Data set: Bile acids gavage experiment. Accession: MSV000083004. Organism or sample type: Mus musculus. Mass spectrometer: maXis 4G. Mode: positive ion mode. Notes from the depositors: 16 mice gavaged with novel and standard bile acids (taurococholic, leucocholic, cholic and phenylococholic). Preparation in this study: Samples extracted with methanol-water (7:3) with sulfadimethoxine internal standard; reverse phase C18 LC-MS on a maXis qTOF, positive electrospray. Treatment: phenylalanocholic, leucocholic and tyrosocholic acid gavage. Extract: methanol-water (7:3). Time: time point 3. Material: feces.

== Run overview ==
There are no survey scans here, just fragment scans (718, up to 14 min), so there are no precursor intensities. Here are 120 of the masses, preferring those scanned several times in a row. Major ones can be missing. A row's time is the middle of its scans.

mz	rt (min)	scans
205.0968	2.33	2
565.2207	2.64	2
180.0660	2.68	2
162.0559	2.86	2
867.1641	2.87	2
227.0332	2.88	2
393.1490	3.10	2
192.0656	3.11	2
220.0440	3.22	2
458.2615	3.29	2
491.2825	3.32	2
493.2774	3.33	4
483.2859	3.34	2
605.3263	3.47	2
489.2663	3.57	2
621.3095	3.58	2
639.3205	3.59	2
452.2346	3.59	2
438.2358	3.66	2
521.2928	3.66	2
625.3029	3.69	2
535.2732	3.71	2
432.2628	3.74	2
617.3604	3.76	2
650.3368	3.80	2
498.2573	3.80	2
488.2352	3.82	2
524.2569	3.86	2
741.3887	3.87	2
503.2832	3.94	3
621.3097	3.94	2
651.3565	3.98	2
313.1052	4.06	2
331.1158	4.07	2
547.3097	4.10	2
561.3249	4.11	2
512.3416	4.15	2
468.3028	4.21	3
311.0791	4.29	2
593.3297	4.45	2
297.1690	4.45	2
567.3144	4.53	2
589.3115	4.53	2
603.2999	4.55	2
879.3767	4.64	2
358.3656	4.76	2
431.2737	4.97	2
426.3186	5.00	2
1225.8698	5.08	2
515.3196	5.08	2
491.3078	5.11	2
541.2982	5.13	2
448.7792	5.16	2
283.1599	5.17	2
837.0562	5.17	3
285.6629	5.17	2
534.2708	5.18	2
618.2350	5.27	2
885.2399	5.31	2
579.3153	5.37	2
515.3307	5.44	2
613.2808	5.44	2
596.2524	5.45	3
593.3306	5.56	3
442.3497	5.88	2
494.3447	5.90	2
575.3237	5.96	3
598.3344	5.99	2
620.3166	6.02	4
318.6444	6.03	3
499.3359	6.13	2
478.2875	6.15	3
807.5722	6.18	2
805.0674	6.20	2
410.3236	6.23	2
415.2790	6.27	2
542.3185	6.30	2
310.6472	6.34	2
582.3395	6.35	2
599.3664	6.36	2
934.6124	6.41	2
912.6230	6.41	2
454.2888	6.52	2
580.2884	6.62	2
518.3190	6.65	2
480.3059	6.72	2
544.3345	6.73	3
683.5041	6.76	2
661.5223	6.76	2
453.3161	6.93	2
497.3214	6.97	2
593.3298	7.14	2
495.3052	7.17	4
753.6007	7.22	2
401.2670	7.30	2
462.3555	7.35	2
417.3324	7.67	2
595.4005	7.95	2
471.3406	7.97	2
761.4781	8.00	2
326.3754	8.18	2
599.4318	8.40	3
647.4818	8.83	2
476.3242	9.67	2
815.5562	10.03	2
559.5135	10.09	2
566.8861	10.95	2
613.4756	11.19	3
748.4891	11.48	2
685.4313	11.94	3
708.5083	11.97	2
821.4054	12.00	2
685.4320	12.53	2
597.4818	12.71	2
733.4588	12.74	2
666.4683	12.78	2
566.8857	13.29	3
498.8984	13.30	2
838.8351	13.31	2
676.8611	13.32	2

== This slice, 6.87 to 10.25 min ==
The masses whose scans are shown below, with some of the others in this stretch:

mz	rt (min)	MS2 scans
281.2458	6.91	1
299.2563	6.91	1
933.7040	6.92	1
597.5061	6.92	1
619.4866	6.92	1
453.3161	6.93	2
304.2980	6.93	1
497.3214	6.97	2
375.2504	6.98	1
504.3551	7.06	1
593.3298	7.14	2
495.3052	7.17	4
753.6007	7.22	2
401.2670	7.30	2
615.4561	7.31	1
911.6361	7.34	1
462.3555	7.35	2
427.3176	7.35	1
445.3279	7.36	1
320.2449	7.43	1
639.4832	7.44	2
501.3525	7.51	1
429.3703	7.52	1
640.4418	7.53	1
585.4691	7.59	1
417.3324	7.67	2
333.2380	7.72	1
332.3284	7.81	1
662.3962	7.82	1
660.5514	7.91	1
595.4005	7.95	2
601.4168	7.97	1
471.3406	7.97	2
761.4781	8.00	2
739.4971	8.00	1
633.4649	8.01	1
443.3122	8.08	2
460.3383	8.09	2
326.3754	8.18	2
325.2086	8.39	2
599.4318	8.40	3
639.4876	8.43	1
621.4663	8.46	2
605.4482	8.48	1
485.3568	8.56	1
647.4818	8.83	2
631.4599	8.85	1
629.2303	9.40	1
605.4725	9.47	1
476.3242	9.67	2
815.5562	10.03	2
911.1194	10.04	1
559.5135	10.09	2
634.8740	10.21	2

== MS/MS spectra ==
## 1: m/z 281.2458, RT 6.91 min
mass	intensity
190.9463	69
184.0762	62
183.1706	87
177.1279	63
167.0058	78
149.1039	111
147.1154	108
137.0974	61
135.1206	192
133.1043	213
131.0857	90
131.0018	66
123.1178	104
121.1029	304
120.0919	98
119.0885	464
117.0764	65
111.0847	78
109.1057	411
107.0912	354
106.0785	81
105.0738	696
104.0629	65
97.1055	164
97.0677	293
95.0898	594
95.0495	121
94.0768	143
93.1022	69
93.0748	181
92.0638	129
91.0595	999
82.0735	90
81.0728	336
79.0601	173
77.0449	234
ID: The ion is C18H33O2+. A better scan would help confirm this. Some main peaks are unassigned, so the spectrum may be mixed.

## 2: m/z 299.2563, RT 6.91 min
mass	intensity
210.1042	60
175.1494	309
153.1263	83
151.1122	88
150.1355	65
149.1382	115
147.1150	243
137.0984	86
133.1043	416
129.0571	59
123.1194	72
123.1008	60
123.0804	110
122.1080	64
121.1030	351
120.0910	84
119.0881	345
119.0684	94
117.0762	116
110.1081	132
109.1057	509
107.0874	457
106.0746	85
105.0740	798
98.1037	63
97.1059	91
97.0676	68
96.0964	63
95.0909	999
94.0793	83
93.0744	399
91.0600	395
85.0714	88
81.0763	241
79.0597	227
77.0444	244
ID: Likely formula C18H34O3 ([M+H]+, ion C18H35O3+). Some main peaks are unassigned, so the spectrum may be mixed.

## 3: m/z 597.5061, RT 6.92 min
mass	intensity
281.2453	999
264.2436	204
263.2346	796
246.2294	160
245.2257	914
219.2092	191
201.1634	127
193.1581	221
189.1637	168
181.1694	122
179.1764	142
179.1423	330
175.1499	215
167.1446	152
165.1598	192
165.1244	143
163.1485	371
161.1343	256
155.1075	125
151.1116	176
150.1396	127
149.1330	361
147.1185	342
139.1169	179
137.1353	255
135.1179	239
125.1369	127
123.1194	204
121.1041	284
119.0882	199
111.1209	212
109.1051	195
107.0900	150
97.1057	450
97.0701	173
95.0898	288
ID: Appears at about the same time as scan 2, and together they fit one molecule, C18H34O3, as [M+H]+ there and [2M+H]+ here. That would make the ion C36H69O6+.

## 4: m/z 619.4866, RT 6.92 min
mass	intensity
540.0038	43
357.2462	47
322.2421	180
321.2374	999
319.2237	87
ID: Comes out with scan 2, and the two masses fit one molecule, C18H34O3, as [M+H]+ there and [2M+Na]+ here. That would make the ion C36H68NaO6+.

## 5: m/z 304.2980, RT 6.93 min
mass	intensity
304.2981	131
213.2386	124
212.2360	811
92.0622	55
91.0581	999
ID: The ion is C21H38N+. A better scan would help confirm this. Some main peaks are unassigned, so the spectrum may be mixed.

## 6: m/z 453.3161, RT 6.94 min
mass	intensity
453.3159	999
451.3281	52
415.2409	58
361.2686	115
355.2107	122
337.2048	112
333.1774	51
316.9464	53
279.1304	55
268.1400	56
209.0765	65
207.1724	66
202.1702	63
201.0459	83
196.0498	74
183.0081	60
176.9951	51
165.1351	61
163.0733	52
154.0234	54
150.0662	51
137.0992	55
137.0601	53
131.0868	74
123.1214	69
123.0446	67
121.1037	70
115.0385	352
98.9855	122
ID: Tentative composition C24H46NaO6+. A better scan would help confirm this.

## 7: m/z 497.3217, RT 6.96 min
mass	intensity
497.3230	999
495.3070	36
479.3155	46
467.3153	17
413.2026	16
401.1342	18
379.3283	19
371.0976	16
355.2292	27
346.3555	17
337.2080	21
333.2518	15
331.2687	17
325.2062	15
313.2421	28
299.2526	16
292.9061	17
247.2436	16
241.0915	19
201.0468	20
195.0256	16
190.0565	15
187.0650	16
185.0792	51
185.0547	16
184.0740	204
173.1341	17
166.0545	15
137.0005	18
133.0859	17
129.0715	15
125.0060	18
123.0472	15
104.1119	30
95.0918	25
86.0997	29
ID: Mass differences fit H2O to 479.3155. No confident formula. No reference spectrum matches.

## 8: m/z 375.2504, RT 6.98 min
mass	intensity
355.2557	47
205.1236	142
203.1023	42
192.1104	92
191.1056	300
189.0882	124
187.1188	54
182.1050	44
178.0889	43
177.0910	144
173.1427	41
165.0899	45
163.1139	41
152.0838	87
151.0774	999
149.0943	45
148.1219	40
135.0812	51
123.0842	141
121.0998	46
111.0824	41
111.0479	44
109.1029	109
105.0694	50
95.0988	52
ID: Tentative composition C23H35O4+. A better scan would help confirm this. Some main peaks are unassigned, so the spectrum may be mixed.

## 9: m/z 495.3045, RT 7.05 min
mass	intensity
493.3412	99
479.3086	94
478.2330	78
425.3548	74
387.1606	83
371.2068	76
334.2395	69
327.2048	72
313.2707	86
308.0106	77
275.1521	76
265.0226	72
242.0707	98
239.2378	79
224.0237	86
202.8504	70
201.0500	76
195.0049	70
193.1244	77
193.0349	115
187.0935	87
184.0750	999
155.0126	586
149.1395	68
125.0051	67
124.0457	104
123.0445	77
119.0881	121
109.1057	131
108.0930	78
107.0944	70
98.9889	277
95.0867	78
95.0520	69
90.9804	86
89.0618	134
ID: Fragments with one fitting formula: 149.1395 C5H17N4O+, 95.0867 C7H11+. No confident formula. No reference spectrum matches.

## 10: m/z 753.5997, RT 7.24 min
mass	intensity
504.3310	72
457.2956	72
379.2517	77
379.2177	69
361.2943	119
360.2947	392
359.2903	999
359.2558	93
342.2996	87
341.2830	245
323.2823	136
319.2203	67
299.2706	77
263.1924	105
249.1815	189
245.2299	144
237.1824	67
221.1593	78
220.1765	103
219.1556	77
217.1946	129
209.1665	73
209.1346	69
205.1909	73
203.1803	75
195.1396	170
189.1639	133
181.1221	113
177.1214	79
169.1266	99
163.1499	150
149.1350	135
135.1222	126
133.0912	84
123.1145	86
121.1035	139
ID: The ion is C48H81O6+. Some main peaks are unassigned, so the spectrum may be mixed.

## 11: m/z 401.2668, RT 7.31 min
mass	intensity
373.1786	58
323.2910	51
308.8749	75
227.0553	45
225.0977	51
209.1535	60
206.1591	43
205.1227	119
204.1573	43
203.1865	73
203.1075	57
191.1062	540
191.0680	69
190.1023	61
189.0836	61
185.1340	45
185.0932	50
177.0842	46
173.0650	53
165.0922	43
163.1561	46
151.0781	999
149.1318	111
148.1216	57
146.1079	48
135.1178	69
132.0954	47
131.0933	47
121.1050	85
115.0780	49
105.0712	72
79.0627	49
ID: Likely formula C25H36O4 ([M+H]+, ion C25H37O4+). Some main peaks are unassigned, so the spectrum may be mixed.

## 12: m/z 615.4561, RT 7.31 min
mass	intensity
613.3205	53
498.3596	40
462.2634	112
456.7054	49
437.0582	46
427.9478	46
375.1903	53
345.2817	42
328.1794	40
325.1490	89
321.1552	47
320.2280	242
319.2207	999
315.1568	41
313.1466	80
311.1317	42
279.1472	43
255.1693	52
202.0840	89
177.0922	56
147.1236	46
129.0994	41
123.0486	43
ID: Tentative composition C36H64NaO6+. A better scan would help confirm this. Some main peaks are unassigned, so the spectrum may be mixed.

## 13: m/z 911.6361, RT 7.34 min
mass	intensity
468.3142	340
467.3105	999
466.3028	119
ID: Tentative composition C56H88NaO8+. Confidence 0.64.
Peak assignments: m/z 466.3028 C28H43NaO4+•; m/z 467.3105 C28H44NaO4+

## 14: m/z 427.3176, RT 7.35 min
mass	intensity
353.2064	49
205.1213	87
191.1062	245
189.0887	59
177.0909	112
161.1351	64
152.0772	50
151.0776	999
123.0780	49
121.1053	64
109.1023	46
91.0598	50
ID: Tentative composition C28H43O3+. Some main peaks are unassigned, so the spectrum may be mixed.

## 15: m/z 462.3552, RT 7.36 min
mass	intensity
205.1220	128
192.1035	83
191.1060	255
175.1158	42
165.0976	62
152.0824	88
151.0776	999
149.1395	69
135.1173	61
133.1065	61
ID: The ion is C28H48NO4+. Some main peaks are unassigned, so the spectrum may be mixed.

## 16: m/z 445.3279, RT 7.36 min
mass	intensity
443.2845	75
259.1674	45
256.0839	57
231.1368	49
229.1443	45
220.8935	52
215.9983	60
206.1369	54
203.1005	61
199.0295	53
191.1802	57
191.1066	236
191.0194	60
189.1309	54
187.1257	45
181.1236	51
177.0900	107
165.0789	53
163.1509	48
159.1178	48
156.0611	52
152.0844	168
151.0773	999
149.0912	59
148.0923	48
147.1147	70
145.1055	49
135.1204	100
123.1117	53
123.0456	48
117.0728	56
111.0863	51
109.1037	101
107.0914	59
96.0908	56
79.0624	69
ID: Tentative composition C28H45O4+. Some main peaks are unassigned, so the spectrum may be mixed.

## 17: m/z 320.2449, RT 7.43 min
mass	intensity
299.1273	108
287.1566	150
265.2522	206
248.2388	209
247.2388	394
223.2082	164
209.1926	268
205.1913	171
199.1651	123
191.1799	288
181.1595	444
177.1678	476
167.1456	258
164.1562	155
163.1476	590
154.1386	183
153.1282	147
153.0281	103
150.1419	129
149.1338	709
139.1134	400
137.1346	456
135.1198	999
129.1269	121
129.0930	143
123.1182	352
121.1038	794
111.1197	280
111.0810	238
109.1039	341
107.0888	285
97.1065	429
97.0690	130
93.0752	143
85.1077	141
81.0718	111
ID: No confident formula. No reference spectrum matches.

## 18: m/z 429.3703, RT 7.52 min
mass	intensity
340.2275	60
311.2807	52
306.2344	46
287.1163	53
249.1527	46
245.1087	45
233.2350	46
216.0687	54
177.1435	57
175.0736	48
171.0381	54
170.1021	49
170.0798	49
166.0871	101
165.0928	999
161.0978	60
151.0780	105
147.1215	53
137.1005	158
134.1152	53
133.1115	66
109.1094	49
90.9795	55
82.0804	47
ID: The ion is C29H49O2+. Some main peaks are unassigned, so the spectrum may be mixed.

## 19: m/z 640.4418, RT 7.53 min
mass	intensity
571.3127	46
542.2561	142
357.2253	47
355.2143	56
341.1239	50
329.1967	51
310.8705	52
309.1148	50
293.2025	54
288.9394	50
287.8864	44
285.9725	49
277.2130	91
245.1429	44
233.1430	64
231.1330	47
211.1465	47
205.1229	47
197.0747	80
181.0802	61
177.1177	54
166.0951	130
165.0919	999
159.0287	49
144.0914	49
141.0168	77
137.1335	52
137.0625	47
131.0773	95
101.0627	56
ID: Tentative composition C35H62NO9+. Another ion of the same compound would help confirm this. Confidence 0.59.
Peak assignments: m/z 137.1335 C10H17+; m/z 159.0287 C6H7O5+; m/z 165.0919 C10H13O2+; m/z 205.1229 C13H17O2+; m/z 329.1967 C17H29O6+; m/z 341.1239 C16H21O8+; m/z 355.2143 C19H31O6+; m/z 357.2253 C19H33O6+

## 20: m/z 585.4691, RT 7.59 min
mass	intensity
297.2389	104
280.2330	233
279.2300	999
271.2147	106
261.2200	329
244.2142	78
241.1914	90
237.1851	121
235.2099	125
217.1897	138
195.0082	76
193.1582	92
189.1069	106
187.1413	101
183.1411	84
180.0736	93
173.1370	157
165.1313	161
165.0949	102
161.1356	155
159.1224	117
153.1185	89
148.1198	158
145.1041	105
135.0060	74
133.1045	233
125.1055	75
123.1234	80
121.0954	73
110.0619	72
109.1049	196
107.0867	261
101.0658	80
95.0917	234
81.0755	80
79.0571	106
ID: Tentative composition C34H65O7+. A better scan would help confirm this. Some main peaks are unassigned, so the spectrum may be mixed.

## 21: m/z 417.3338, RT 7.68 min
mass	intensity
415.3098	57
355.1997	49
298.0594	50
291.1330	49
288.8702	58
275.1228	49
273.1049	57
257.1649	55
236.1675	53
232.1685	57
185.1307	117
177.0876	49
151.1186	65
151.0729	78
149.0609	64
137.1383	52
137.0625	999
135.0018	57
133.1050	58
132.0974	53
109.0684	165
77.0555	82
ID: Tentative composition C27H45O3+. Some main peaks are unassigned, so the spectrum may be mixed.

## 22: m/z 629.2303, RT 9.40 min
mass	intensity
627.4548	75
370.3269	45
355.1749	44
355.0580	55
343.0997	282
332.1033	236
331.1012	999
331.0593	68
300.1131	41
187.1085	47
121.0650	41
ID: Tentative formulas, best first: C34H38NaO10+, score 0.11. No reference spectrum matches.

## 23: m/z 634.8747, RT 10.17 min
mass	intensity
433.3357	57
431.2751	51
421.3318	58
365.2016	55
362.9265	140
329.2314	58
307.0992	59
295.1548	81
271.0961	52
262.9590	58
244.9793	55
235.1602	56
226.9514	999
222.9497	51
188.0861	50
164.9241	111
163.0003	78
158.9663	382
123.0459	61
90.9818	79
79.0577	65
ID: Likely salt cluster ion. Confidence 0.80.

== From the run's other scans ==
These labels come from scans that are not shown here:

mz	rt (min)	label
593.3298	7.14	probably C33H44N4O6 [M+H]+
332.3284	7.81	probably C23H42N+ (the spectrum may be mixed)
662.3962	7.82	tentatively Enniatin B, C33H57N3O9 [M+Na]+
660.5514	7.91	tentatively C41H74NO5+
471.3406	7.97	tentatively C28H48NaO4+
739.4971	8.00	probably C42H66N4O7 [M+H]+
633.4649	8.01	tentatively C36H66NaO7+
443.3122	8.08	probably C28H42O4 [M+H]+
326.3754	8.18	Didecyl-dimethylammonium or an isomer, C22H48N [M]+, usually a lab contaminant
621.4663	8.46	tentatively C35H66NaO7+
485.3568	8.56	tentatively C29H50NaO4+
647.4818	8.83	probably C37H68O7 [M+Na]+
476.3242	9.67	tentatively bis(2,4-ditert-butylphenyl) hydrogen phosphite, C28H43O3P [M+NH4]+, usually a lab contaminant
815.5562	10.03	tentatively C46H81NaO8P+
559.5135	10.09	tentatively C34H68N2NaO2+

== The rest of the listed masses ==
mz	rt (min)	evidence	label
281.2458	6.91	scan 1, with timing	probably [M+H-H2O]+ of the molecule that gives 299.2563 (C18H34O3)
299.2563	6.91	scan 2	probably C18H34O3 [M+H]+ (the spectrum may be mixed)
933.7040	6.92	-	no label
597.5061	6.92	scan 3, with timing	probably [2M+H]+ of the molecule that gives 299.2563 (C18H34O3)
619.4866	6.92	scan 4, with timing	probably [2M+Na]+ of the molecule that gives 299.2563 (C18H34O3)
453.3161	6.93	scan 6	tentatively C24H46NaO6+
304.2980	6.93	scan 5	probably C21H38N+ (the spectrum may be mixed)
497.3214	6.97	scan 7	no label
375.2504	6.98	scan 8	tentatively C23H35O4+ (the spectrum may be mixed)
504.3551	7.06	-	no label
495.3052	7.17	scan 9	no label
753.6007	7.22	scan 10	probably C48H81O6+ (the spectrum may be mixed)
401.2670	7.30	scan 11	probably C25H36O4 [M+H]+ (the spectrum may be mixed)
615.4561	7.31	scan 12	tentatively C36H64NaO6+ (the spectrum may be mixed)
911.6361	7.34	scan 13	tentatively C56H88NaO8+
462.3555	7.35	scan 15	probably C28H48NO4+ (the spectrum may be mixed)
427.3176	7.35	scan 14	tentatively C28H43O3+ (the spectrum may be mixed)
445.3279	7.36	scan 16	tentatively C28H45O4+ (the spectrum may be mixed)
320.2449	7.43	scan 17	no label
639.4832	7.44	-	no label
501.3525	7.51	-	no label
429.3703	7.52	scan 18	probably C29H49O2+ (the spectrum may be mixed)
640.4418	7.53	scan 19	tentatively C35H62NO9+
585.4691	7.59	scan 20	tentatively C34H65O7+ (the spectrum may be mixed)
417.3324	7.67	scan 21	tentatively C27H45O3+ (the spectrum may be mixed)
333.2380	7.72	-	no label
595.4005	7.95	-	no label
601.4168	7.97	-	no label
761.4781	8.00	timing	probably [M+Na]+ of the molecule that gives 739.4971 (C42H66N4O7)
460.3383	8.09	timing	probably [M+NH4]+ of the molecule that gives 443.3122 (C28H42O4)
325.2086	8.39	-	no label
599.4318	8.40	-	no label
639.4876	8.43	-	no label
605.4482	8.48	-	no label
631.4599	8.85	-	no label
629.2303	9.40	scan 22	no label
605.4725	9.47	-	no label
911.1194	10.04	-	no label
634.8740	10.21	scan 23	probably a salt cluster ion

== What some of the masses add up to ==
- At 6.91 min, 4 masses probably come from one molecule, C18H34O3: 299.2563 [M+H]+, 281.2458 [M+H-H2O]+, 597.5061 [2M+H]+ and 619.4866 [2M+Na]+.
- At 8.00 min, 2 masses probably come from one molecule, C42H66N4O7: 739.4971 [M+H]+ and 761.4781 [M+Na]+.
- At 8.08 min, 2 masses probably come from one molecule, C28H42O4: 443.3122 [M+H]+ and 460.3383 [M+NH4]+.